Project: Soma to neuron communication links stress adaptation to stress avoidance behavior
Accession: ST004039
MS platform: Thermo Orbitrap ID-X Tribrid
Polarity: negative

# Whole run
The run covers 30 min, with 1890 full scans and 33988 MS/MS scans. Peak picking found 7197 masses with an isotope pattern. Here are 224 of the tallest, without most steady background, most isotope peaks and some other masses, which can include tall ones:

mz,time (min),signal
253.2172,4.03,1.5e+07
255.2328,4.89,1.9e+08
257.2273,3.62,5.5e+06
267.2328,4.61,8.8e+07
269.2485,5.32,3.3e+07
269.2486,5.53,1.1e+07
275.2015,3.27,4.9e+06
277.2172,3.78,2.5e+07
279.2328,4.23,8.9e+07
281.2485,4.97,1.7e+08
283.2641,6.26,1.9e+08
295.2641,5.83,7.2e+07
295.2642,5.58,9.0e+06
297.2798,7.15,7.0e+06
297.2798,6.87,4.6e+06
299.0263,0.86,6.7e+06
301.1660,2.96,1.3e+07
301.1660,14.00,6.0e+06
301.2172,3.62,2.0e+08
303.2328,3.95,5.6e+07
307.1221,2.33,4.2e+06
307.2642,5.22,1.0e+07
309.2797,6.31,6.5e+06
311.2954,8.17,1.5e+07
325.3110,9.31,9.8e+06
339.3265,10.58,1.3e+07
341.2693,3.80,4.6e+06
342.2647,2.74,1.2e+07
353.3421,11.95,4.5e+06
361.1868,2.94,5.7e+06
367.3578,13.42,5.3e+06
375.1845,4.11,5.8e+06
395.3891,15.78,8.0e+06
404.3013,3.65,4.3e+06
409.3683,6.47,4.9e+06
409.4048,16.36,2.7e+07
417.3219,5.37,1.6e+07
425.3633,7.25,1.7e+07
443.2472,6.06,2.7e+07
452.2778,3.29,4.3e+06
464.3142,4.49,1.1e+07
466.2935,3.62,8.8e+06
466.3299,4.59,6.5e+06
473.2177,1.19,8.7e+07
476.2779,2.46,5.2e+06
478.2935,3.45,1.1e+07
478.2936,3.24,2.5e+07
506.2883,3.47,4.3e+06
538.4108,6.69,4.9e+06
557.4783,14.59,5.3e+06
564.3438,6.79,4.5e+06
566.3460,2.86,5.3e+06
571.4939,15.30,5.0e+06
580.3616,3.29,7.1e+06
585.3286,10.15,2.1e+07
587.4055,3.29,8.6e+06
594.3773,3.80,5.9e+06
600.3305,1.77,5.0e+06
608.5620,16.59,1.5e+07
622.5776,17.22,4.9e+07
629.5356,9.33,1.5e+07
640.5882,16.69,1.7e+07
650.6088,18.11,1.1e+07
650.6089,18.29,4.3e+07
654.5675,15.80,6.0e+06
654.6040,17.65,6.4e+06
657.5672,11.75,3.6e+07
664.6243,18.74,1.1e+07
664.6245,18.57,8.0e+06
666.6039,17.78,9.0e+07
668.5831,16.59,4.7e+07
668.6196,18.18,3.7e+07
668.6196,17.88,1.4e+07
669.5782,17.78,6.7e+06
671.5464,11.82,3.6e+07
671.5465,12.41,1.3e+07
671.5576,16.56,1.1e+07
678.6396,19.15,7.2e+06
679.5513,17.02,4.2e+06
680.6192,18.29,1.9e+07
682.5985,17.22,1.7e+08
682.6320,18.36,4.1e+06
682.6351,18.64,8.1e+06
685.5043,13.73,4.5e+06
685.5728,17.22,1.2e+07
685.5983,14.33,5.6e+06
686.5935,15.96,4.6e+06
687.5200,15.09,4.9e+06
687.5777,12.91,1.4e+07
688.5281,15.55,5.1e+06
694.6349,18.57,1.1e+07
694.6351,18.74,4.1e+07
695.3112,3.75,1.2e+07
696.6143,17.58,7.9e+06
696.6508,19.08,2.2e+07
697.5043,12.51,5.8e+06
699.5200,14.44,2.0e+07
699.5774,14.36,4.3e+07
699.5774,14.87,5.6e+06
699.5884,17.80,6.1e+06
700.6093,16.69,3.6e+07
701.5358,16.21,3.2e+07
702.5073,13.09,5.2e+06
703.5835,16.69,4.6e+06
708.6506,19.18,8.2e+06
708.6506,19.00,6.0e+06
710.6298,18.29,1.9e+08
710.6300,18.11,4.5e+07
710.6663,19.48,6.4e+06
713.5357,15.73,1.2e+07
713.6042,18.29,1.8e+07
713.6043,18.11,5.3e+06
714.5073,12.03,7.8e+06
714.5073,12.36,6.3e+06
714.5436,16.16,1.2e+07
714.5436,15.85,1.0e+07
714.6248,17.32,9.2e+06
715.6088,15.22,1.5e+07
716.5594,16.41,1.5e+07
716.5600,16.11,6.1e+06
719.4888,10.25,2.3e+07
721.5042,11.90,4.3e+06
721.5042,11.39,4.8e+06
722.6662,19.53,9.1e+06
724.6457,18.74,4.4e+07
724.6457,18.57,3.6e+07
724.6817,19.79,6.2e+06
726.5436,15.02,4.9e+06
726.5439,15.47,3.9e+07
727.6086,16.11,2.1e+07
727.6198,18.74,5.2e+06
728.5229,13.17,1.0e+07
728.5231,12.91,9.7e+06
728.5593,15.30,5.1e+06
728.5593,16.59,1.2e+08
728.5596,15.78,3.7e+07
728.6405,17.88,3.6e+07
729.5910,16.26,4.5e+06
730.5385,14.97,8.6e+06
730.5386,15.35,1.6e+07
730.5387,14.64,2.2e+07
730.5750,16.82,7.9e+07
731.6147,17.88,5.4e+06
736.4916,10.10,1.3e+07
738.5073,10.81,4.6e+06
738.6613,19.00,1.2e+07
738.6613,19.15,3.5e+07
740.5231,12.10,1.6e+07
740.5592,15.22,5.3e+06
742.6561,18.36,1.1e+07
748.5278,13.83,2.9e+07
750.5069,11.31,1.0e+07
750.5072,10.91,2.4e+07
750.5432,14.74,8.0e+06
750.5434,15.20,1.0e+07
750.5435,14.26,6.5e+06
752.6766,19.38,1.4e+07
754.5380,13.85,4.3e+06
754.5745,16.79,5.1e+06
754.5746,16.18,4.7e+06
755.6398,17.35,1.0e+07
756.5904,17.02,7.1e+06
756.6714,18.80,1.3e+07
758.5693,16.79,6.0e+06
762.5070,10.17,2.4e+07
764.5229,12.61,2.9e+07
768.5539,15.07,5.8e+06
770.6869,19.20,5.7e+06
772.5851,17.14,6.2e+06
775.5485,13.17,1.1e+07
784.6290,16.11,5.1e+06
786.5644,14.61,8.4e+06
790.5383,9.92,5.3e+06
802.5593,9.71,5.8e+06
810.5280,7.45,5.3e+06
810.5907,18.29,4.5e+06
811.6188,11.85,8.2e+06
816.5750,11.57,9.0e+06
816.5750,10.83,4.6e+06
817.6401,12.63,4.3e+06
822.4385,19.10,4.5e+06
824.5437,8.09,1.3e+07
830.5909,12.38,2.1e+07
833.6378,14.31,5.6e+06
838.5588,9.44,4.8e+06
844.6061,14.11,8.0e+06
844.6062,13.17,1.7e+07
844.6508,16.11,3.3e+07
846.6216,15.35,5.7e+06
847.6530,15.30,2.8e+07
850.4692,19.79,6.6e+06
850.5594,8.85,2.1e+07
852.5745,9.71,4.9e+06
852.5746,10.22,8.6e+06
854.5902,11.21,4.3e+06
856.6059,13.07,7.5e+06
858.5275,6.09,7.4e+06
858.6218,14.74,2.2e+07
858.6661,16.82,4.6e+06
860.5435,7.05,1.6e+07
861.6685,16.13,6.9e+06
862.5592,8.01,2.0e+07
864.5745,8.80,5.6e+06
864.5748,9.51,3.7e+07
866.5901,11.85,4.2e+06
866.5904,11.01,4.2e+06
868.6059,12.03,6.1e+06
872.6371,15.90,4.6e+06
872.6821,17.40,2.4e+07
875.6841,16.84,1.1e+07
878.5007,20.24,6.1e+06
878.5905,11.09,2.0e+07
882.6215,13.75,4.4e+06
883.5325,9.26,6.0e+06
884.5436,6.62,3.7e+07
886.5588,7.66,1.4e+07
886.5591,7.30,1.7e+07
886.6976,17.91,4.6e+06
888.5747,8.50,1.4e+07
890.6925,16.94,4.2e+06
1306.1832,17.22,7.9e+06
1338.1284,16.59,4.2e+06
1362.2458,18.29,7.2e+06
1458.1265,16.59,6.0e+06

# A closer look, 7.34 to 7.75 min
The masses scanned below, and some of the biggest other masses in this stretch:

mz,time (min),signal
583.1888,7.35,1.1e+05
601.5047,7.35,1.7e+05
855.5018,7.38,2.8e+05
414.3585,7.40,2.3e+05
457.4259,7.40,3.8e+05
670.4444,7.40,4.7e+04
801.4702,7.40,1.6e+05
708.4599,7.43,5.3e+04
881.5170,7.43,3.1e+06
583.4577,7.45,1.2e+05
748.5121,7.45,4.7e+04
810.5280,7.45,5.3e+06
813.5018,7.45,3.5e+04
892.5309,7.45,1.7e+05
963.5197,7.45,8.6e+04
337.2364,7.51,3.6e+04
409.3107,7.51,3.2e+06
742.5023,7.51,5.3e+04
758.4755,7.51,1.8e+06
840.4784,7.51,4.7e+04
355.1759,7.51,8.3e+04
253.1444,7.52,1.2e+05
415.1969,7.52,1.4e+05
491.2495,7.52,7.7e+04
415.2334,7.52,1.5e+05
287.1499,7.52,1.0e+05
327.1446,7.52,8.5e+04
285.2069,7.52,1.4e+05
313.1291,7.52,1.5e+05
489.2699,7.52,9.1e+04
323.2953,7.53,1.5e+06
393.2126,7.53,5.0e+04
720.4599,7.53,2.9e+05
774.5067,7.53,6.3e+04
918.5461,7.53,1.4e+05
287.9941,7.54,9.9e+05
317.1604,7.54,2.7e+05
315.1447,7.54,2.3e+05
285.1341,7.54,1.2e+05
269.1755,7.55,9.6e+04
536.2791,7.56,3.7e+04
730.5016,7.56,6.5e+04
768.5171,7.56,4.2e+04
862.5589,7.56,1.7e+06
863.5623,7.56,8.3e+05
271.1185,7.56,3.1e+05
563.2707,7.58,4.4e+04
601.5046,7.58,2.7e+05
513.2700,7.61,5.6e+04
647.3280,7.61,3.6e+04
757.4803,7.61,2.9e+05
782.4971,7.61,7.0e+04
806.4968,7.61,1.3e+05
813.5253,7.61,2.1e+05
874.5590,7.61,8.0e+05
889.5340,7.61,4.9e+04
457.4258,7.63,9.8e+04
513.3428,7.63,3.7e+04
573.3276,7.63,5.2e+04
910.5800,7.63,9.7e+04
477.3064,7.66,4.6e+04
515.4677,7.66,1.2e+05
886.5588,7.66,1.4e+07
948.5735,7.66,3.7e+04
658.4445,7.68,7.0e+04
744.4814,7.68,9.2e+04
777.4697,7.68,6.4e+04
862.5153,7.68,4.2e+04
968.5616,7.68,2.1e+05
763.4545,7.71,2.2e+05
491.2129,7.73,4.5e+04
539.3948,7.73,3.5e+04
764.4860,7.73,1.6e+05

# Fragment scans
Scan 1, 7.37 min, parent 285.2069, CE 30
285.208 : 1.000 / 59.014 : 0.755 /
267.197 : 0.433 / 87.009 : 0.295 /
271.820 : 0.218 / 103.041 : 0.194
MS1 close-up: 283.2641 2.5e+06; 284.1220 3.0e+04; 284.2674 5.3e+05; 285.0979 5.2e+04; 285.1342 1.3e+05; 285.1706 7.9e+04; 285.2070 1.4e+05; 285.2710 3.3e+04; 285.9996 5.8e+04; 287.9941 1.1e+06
Composition C16H29O4-; not identified further.
Peak assignments: 285.208 precursor; 267.197 C16H27O3- (H2O lost); 87.009 C3H3O3-; 59.014 C2H3O2-

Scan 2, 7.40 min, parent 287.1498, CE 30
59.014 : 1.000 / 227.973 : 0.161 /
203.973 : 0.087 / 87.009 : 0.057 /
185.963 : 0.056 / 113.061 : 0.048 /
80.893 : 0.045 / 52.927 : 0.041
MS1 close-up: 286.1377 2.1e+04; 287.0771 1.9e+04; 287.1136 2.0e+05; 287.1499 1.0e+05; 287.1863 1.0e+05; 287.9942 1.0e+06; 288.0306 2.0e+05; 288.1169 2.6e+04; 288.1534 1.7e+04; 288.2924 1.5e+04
Tentative composition C14H23O6-. The spectrum may be mixed.
Peak assignments: 113.061 C6H9O2-; 87.009 C3H3O3-; 59.014 C2H3O2-

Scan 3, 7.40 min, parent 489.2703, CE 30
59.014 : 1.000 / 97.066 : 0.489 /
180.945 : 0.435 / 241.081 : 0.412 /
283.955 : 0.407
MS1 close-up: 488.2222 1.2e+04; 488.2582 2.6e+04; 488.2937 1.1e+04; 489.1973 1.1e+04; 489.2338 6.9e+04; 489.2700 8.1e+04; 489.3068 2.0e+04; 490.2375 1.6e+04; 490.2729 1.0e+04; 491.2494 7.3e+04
Tentative composition C24H41O10-. This scan alone may not settle the call. The spectrum may be mixed.
Peak assignments: 97.066 C6H9O-; 59.014 C2H3O2-

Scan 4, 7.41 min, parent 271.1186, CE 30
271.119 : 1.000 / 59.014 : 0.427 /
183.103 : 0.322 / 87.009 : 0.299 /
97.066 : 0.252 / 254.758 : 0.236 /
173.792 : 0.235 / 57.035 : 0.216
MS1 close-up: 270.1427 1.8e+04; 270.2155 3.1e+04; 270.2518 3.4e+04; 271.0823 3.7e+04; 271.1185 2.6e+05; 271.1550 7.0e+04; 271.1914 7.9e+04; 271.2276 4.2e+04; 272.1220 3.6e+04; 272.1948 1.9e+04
Composition C13H19O6-; not identified further.
Peak assignments: 271.119 precursor; 183.103 C10H15O3- (C3H4O3 lost); 97.066 C6H9O-; 87.009 C3H3O3-; 59.014 C2H3O2-; 57.035 C3H5O-

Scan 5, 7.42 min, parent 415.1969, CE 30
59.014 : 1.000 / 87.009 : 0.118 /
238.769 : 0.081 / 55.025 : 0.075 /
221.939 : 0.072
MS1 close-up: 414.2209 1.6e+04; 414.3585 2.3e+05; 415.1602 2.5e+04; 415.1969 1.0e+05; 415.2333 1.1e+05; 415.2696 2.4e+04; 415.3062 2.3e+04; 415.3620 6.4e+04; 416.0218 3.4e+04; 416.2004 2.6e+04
Composition C20H31O9-; not identified further. This scan alone may not settle the call. The spectrum may be mixed.
Peak assignments: 87.009 C3H3O3-; 59.014 C2H3O2-

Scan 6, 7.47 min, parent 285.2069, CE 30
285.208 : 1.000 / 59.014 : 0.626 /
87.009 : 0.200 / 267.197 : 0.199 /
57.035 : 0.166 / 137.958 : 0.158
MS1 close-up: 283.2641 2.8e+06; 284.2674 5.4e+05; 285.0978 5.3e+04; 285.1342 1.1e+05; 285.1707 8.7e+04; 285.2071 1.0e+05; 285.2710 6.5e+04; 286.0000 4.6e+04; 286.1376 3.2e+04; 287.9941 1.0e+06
Composition C16H29O4-; not identified further.
Peak assignments: 285.208 precursor; 267.197 C16H27O3- (H2O lost); 87.009 C3H3O3-; 59.014 C2H3O2-; 57.035 C3H5O-

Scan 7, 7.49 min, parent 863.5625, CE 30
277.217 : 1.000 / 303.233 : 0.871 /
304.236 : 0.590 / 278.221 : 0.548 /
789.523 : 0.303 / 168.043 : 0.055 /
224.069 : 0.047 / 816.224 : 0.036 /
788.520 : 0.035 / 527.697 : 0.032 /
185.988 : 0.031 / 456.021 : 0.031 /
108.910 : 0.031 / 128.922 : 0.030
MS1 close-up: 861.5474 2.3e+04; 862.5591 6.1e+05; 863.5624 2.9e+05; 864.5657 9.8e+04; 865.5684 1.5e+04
[M+CH3COO]- of PC 38:7, C46H78NO8P. What was isolated is the M+1 isotope of that ion.

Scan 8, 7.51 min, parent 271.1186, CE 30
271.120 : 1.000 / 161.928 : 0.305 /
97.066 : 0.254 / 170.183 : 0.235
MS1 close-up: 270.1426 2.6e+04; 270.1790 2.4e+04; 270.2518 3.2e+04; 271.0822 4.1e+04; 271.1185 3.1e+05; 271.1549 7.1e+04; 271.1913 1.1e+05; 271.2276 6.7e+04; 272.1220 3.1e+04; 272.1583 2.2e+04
Tentative composition C13H19O6-. This scan alone may not settle the call.

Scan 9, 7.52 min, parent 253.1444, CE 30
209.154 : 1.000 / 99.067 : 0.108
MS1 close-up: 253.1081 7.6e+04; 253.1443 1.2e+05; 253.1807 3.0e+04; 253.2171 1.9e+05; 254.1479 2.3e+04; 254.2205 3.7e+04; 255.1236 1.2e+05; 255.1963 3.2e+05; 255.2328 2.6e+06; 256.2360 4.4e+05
Tentative composition C14H21O4-. The spectrum may be mixed.
Peak assignments: 209.154 C13H21O2- (CO2 lost)

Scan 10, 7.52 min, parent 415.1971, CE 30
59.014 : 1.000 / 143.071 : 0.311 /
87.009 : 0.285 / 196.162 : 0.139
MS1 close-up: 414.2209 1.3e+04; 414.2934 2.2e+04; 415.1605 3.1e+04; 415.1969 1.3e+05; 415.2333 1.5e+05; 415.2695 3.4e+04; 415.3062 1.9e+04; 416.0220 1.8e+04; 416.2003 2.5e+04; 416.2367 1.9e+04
Tentative composition C20H31O9-. The spectrum may be mixed.
Peak assignments: 143.071 C7H11O3-; 87.009 C3H3O3-; 59.014 C2H3O2-

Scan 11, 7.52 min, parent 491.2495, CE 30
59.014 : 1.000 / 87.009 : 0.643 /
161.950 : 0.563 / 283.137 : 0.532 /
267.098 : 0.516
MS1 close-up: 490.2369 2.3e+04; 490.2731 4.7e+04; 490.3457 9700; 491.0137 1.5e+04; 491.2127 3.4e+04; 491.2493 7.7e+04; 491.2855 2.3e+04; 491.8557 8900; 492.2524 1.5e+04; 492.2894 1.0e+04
Composition C23H39O11-; not identified further. Another ion of the same compound would help confirm this.
Peak assignments: 87.009 C3H3O3-; 59.014 C2H3O2-

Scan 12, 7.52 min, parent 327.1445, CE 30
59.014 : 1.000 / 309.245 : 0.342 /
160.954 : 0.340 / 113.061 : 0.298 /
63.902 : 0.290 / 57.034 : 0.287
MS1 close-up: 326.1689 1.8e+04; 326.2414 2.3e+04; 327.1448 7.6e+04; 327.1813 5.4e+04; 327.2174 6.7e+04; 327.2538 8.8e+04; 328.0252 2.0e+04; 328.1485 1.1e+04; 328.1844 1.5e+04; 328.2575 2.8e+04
Tentative composition C16H23O7-. The spectrum may be mixed.
Peak assignments: 113.061 C6H9O2-; 59.014 C2H3O2-; 57.034 C3H5O-

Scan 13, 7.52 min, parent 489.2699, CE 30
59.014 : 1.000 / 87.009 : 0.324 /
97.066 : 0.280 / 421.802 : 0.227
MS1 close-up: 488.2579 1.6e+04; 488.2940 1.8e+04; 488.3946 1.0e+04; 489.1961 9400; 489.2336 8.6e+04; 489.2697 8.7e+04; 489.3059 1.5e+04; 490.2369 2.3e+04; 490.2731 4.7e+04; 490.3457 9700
Tentative composition C24H41O10-. This scan alone may not settle the call. The spectrum may be mixed.
Peak assignments: 97.066 C6H9O-; 87.009 C3H3O3-; 59.014 C2H3O2-

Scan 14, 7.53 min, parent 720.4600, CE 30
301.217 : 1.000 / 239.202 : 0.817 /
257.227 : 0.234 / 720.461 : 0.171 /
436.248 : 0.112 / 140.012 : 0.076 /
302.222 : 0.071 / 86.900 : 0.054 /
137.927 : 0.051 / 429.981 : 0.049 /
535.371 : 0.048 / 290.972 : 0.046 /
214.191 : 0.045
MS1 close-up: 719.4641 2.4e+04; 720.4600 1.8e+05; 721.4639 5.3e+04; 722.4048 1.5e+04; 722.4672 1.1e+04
The fragments point to phosphatidylethanolamine: PE 15:1_20:5, C40H68NO8P, [M-H]-.
Peak assignments: 720.461 precursor; 301.217 C20H29O2-; 257.227 C19H29-; 239.202 C15H27O2-; 140.012 C2H7NO4P-

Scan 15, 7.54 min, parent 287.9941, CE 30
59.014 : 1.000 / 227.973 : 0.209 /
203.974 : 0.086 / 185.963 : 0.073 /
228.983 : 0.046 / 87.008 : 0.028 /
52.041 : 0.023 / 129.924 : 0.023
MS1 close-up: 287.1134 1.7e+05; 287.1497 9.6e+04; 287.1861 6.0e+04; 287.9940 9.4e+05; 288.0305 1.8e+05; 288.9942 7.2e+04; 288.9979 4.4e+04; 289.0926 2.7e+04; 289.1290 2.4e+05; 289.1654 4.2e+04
Precursor loses C2H4O2 to 227.973. Ranked ion formulas (unconfirmed): C8H8N3O5P2- 0.66; C6H11NO8PS- 0.16. The first would be C8H9N3O5P2 as [M-H]-. Assuming C8H8N3O5P2-: fragments: 227.973 C6H4N3O3P2-, 203.974 C4H4N3O3P2-, 59.014 C2H3O2-.

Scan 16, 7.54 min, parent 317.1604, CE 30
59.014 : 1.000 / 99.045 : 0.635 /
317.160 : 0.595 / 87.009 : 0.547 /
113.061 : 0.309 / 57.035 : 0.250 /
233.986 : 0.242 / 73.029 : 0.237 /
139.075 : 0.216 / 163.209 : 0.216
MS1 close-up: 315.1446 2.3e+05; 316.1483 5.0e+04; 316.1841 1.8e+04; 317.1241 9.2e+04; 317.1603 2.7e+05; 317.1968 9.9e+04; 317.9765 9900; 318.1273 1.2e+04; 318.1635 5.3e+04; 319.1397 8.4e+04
Composition C15H25O7-; not identified further.
Peak assignments: 317.160 precursor; 113.061 C6H9O2-; 99.045 C5H7O2-; 87.009 C3H3O3-; 73.029 C3H5O2-; 59.014 C2H3O2-; 57.035 C3H5O-

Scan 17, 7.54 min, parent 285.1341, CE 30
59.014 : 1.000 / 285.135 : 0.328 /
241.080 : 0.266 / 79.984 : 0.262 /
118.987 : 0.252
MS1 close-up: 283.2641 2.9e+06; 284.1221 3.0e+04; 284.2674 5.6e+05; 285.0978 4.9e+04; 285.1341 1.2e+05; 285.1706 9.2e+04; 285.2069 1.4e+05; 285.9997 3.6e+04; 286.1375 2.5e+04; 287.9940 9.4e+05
Tentative composition C14H21O6-. The spectrum may be mixed.
Peak assignments: 285.135 precursor; 59.014 C2H3O2-

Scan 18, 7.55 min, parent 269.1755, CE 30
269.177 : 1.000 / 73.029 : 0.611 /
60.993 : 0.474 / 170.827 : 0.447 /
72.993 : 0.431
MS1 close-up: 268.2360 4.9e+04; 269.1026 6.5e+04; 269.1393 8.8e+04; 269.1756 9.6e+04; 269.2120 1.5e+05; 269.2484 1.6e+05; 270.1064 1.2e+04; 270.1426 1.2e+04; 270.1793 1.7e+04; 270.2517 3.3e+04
Composition C15H25O4-; not identified further.
Peak assignments: 269.177 precursor; 73.029 C3H5O2-; 72.993 C2HO3-; 60.993 CHO3-

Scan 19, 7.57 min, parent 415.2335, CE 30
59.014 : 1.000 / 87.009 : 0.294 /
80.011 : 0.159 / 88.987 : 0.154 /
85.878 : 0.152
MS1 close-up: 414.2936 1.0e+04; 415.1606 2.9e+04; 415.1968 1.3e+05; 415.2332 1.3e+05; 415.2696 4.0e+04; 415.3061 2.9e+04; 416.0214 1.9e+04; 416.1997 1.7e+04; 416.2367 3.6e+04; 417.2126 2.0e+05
Composition C21H35O8-; not identified further.
Peak assignments: 88.987 C2HO4-; 87.009 C3H3O3-; 59.014 C2H3O2-

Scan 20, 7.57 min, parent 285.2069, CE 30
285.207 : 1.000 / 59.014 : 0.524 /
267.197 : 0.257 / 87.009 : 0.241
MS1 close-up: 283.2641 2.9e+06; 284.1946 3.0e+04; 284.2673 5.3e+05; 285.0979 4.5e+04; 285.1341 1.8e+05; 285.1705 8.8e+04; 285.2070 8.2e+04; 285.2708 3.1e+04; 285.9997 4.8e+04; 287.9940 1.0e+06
Composition C16H29O4-; not identified further.
Peak assignments: 285.207 precursor; 267.197 C16H27O3- (H2O lost); 87.009 C3H3O3-; 59.014 C2H3O2-

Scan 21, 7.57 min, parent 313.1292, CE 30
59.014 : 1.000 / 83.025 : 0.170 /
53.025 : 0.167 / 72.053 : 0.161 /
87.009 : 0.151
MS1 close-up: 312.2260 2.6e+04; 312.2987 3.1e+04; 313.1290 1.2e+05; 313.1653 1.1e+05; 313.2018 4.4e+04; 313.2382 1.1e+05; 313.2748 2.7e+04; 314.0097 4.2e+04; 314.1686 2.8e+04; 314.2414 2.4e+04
Tentative composition C15H21O7-. This scan alone may not settle the call. The spectrum may be mixed.
Peak assignments: 87.009 C3H3O3-; 59.014 C2H3O2-

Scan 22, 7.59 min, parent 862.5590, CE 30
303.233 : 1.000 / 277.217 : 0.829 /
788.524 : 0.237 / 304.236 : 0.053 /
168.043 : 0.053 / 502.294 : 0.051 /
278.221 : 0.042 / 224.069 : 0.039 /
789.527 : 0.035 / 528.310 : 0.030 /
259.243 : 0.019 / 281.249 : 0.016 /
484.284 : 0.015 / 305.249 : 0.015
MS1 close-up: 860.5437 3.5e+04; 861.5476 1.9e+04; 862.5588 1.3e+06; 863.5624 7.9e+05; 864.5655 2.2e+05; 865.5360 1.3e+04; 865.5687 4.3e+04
phosphatidylcholine; PC 18:3_20:4; C46H78NO8P; [M+CH3COO]-. Double-bond positions are not determined.
Peak assignments: 788.524 C45H75NO8P- (C3H6O2 lost); 502.294 C25H45NO7P-; 303.233 C20H31O2-; 277.217 C18H29O2-; 168.043 C4H11NO4P-

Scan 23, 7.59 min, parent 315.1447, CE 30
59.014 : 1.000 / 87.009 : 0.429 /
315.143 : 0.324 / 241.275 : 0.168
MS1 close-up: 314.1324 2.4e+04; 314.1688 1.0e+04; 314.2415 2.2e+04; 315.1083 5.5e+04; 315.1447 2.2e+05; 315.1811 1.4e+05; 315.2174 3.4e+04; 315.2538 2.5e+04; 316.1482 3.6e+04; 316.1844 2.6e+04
Tentative composition C15H23O7-. The spectrum may be mixed.
Peak assignments: 315.143 precursor; 87.009 C3H3O3-; 59.014 C2H3O2-

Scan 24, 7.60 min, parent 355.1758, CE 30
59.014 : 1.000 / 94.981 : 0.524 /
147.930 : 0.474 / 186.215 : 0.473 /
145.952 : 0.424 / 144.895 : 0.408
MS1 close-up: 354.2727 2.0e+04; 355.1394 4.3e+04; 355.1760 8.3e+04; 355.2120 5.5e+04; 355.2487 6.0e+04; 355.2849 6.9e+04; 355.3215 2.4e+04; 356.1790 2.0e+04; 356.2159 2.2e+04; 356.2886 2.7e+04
Tentative composition C18H27O7-. This scan alone may not settle the call. Some main peaks are unassigned, so the spectrum may be mixed. The spectrum may be mixed.

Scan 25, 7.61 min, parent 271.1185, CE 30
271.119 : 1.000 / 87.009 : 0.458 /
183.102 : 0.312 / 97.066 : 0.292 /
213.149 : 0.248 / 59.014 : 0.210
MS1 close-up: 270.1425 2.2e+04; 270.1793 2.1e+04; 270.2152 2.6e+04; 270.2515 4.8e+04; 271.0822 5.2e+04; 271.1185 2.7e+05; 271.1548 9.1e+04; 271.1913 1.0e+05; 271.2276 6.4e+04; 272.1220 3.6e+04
Tentative composition C13H19O6-. The spectrum may be mixed.
Peak assignments: 271.119 precursor; 183.102 C10H15O3- (C3H4O3 lost); 97.066 C6H9O-; 87.009 C3H3O3-; 59.014 C2H3O2-

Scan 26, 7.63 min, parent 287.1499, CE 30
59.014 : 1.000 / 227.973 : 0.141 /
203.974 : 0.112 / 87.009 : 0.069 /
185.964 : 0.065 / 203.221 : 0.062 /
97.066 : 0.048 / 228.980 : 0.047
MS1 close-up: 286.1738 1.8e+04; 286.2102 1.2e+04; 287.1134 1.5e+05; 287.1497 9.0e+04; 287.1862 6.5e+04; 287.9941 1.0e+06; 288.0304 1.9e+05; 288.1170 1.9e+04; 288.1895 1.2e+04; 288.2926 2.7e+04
Tentative composition C14H23O6-. The spectrum may be mixed.
Peak assignments: 97.066 C6H9O-; 87.009 C3H3O3-; 59.014 C2H3O2-

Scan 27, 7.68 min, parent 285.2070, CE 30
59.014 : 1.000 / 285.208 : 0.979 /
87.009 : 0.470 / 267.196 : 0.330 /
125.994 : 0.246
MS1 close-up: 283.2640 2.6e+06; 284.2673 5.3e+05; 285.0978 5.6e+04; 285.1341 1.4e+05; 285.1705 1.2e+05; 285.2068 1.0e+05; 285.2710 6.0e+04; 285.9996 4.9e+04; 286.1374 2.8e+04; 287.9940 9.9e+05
Composition C16H29O4-; not identified further.
Peak assignments: 285.208 precursor; 267.196 C16H27O3- (H2O lost); 87.009 C3H3O3-; 59.014 C2H3O2-

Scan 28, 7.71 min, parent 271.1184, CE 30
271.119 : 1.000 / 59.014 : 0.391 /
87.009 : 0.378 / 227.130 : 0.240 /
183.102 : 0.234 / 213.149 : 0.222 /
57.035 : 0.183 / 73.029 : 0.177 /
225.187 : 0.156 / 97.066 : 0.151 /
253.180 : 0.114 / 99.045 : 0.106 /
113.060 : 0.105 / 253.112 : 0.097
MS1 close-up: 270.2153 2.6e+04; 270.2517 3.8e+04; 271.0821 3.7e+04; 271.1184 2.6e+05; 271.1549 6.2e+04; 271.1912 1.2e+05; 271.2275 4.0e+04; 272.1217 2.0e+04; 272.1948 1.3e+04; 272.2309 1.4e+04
Composition C13H19O6-; not identified further.
Peak assignments: 271.119 precursor; 227.130 C12H19O4- (CO2 lost); 183.102 C10H15O3- (C3H4O3 lost); 113.060 C6H9O2-; 99.045 C5H7O2-; 97.066 C6H9O-; 87.009 C3H3O3-; 73.029 C3H5O2-; 59.014 C2H3O2-; 57.035 C3H5O-

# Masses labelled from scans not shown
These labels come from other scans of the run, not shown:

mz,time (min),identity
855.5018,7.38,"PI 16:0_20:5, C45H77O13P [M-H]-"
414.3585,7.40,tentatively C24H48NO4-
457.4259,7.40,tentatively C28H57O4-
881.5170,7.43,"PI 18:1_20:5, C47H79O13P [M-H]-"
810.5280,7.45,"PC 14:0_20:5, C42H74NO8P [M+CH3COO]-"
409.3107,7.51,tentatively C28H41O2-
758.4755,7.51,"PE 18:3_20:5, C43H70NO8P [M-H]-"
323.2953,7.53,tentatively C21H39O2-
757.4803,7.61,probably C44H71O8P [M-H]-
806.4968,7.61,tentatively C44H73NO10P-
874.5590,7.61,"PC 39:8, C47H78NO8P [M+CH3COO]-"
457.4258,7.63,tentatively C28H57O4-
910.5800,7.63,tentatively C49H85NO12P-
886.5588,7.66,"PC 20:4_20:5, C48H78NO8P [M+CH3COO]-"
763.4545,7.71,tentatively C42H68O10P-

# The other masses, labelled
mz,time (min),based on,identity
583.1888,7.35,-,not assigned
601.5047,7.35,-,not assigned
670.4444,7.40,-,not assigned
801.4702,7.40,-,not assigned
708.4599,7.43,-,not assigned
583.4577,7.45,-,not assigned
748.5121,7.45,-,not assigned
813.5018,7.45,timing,probably [M+NO3]- of the molecule that gives 810.5280 (PC 14:0_20:5)
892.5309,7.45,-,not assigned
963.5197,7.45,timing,probably [M-H+CH3COONa]- of the molecule that gives 881.5170 (PI 18:1_20:5)
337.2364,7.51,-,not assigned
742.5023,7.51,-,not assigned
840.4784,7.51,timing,probably [M-H+CH3COONa]- of the molecule that gives 758.4755 (PE 18:3_20:5)
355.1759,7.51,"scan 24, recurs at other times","tentatively C18H27O7- (the spectrum may be mixed) (perhaps background, or a peak's tail)"
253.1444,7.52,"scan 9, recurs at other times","tentatively C14H21O4- (the spectrum may be mixed) (perhaps background, or a peak's tail)"
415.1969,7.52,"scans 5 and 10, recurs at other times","probably C20H31O9- (the spectrum may be mixed) (perhaps background, or a peak's tail)"
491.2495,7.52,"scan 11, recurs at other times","probably C23H39O11- (perhaps background, or a peak's tail)"
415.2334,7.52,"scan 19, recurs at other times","C21H35O8- (perhaps background, or a peak's tail)"
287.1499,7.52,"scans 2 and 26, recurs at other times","tentatively C14H23O6- (the spectrum may be mixed) (perhaps background, or a peak's tail)"
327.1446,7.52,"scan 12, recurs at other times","tentatively C16H23O7- (the spectrum may be mixed) (perhaps background, or a peak's tail)"
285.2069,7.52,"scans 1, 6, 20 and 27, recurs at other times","C16H29O4- (perhaps background, or a peak's tail)"
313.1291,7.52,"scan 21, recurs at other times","tentatively C15H21O7- (the spectrum may be mixed) (perhaps background, or a peak's tail)"
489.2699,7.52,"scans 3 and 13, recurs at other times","tentatively C24H41O10- (the spectrum may be mixed) (perhaps background, or a peak's tail)"
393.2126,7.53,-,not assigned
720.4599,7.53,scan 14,"PE 15:1_20:5, C40H68NO8P [M-H]-"
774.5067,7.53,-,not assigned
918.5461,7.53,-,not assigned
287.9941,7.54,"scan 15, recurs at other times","not assigned (perhaps background, or a peak's tail)"
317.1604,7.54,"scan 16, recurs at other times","C15H25O7- (perhaps background, or a peak's tail)"
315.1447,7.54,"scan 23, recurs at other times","tentatively C15H23O7- (the spectrum may be mixed) (perhaps background, or a peak's tail)"
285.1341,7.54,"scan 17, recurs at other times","tentatively C14H21O6- (the spectrum may be mixed) (perhaps background, or a peak's tail)"
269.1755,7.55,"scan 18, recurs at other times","C15H25O4- (perhaps background, or a peak's tail)"
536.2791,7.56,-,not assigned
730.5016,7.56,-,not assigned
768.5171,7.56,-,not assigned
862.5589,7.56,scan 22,"PC 18:3_20:4, C46H78NO8P [M+CH3COO]-"
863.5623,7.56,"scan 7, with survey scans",probably an isotope peak of 862.5589
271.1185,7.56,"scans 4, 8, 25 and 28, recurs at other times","C13H19O6- (perhaps background, or a peak's tail)"
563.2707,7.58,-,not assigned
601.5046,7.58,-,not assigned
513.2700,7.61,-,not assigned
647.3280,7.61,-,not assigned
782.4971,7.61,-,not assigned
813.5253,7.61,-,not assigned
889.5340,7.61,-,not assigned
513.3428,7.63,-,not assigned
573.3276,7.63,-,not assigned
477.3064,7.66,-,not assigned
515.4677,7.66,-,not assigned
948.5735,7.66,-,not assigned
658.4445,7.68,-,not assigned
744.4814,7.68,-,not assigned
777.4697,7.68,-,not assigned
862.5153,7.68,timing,probably [M+Cl]- of the molecule that gives 886.5588 (PC 20:4_20:5)
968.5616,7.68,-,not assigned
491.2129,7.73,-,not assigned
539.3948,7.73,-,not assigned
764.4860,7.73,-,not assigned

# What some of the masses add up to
- At 7.43 min, 2 masses probably come from one molecule, PI 18:1_20:5 (C47H79O13P): 881.5170 [M-H]- and 963.5197 [M-H+CH3COONa]-.
- At 7.45 min, 2 masses probably come from one molecule, PC 14:0_20:5 (C42H74NO8P): 810.5280 [M+CH3COO]- and 813.5018 [M+NO3]-.
- At 7.51 min, 2 masses probably come from one molecule, PE 18:3_20:5 (C43H70NO8P): 758.4755 [M-H]- and 840.4784 [M-H+CH3COONa]-.
- At 7.66 min, 2 masses probably come from one molecule, PC 20:4_20:5 (C48H78NO8P): 886.5588 [M+CH3COO]- and 862.5153 [M+Cl]-.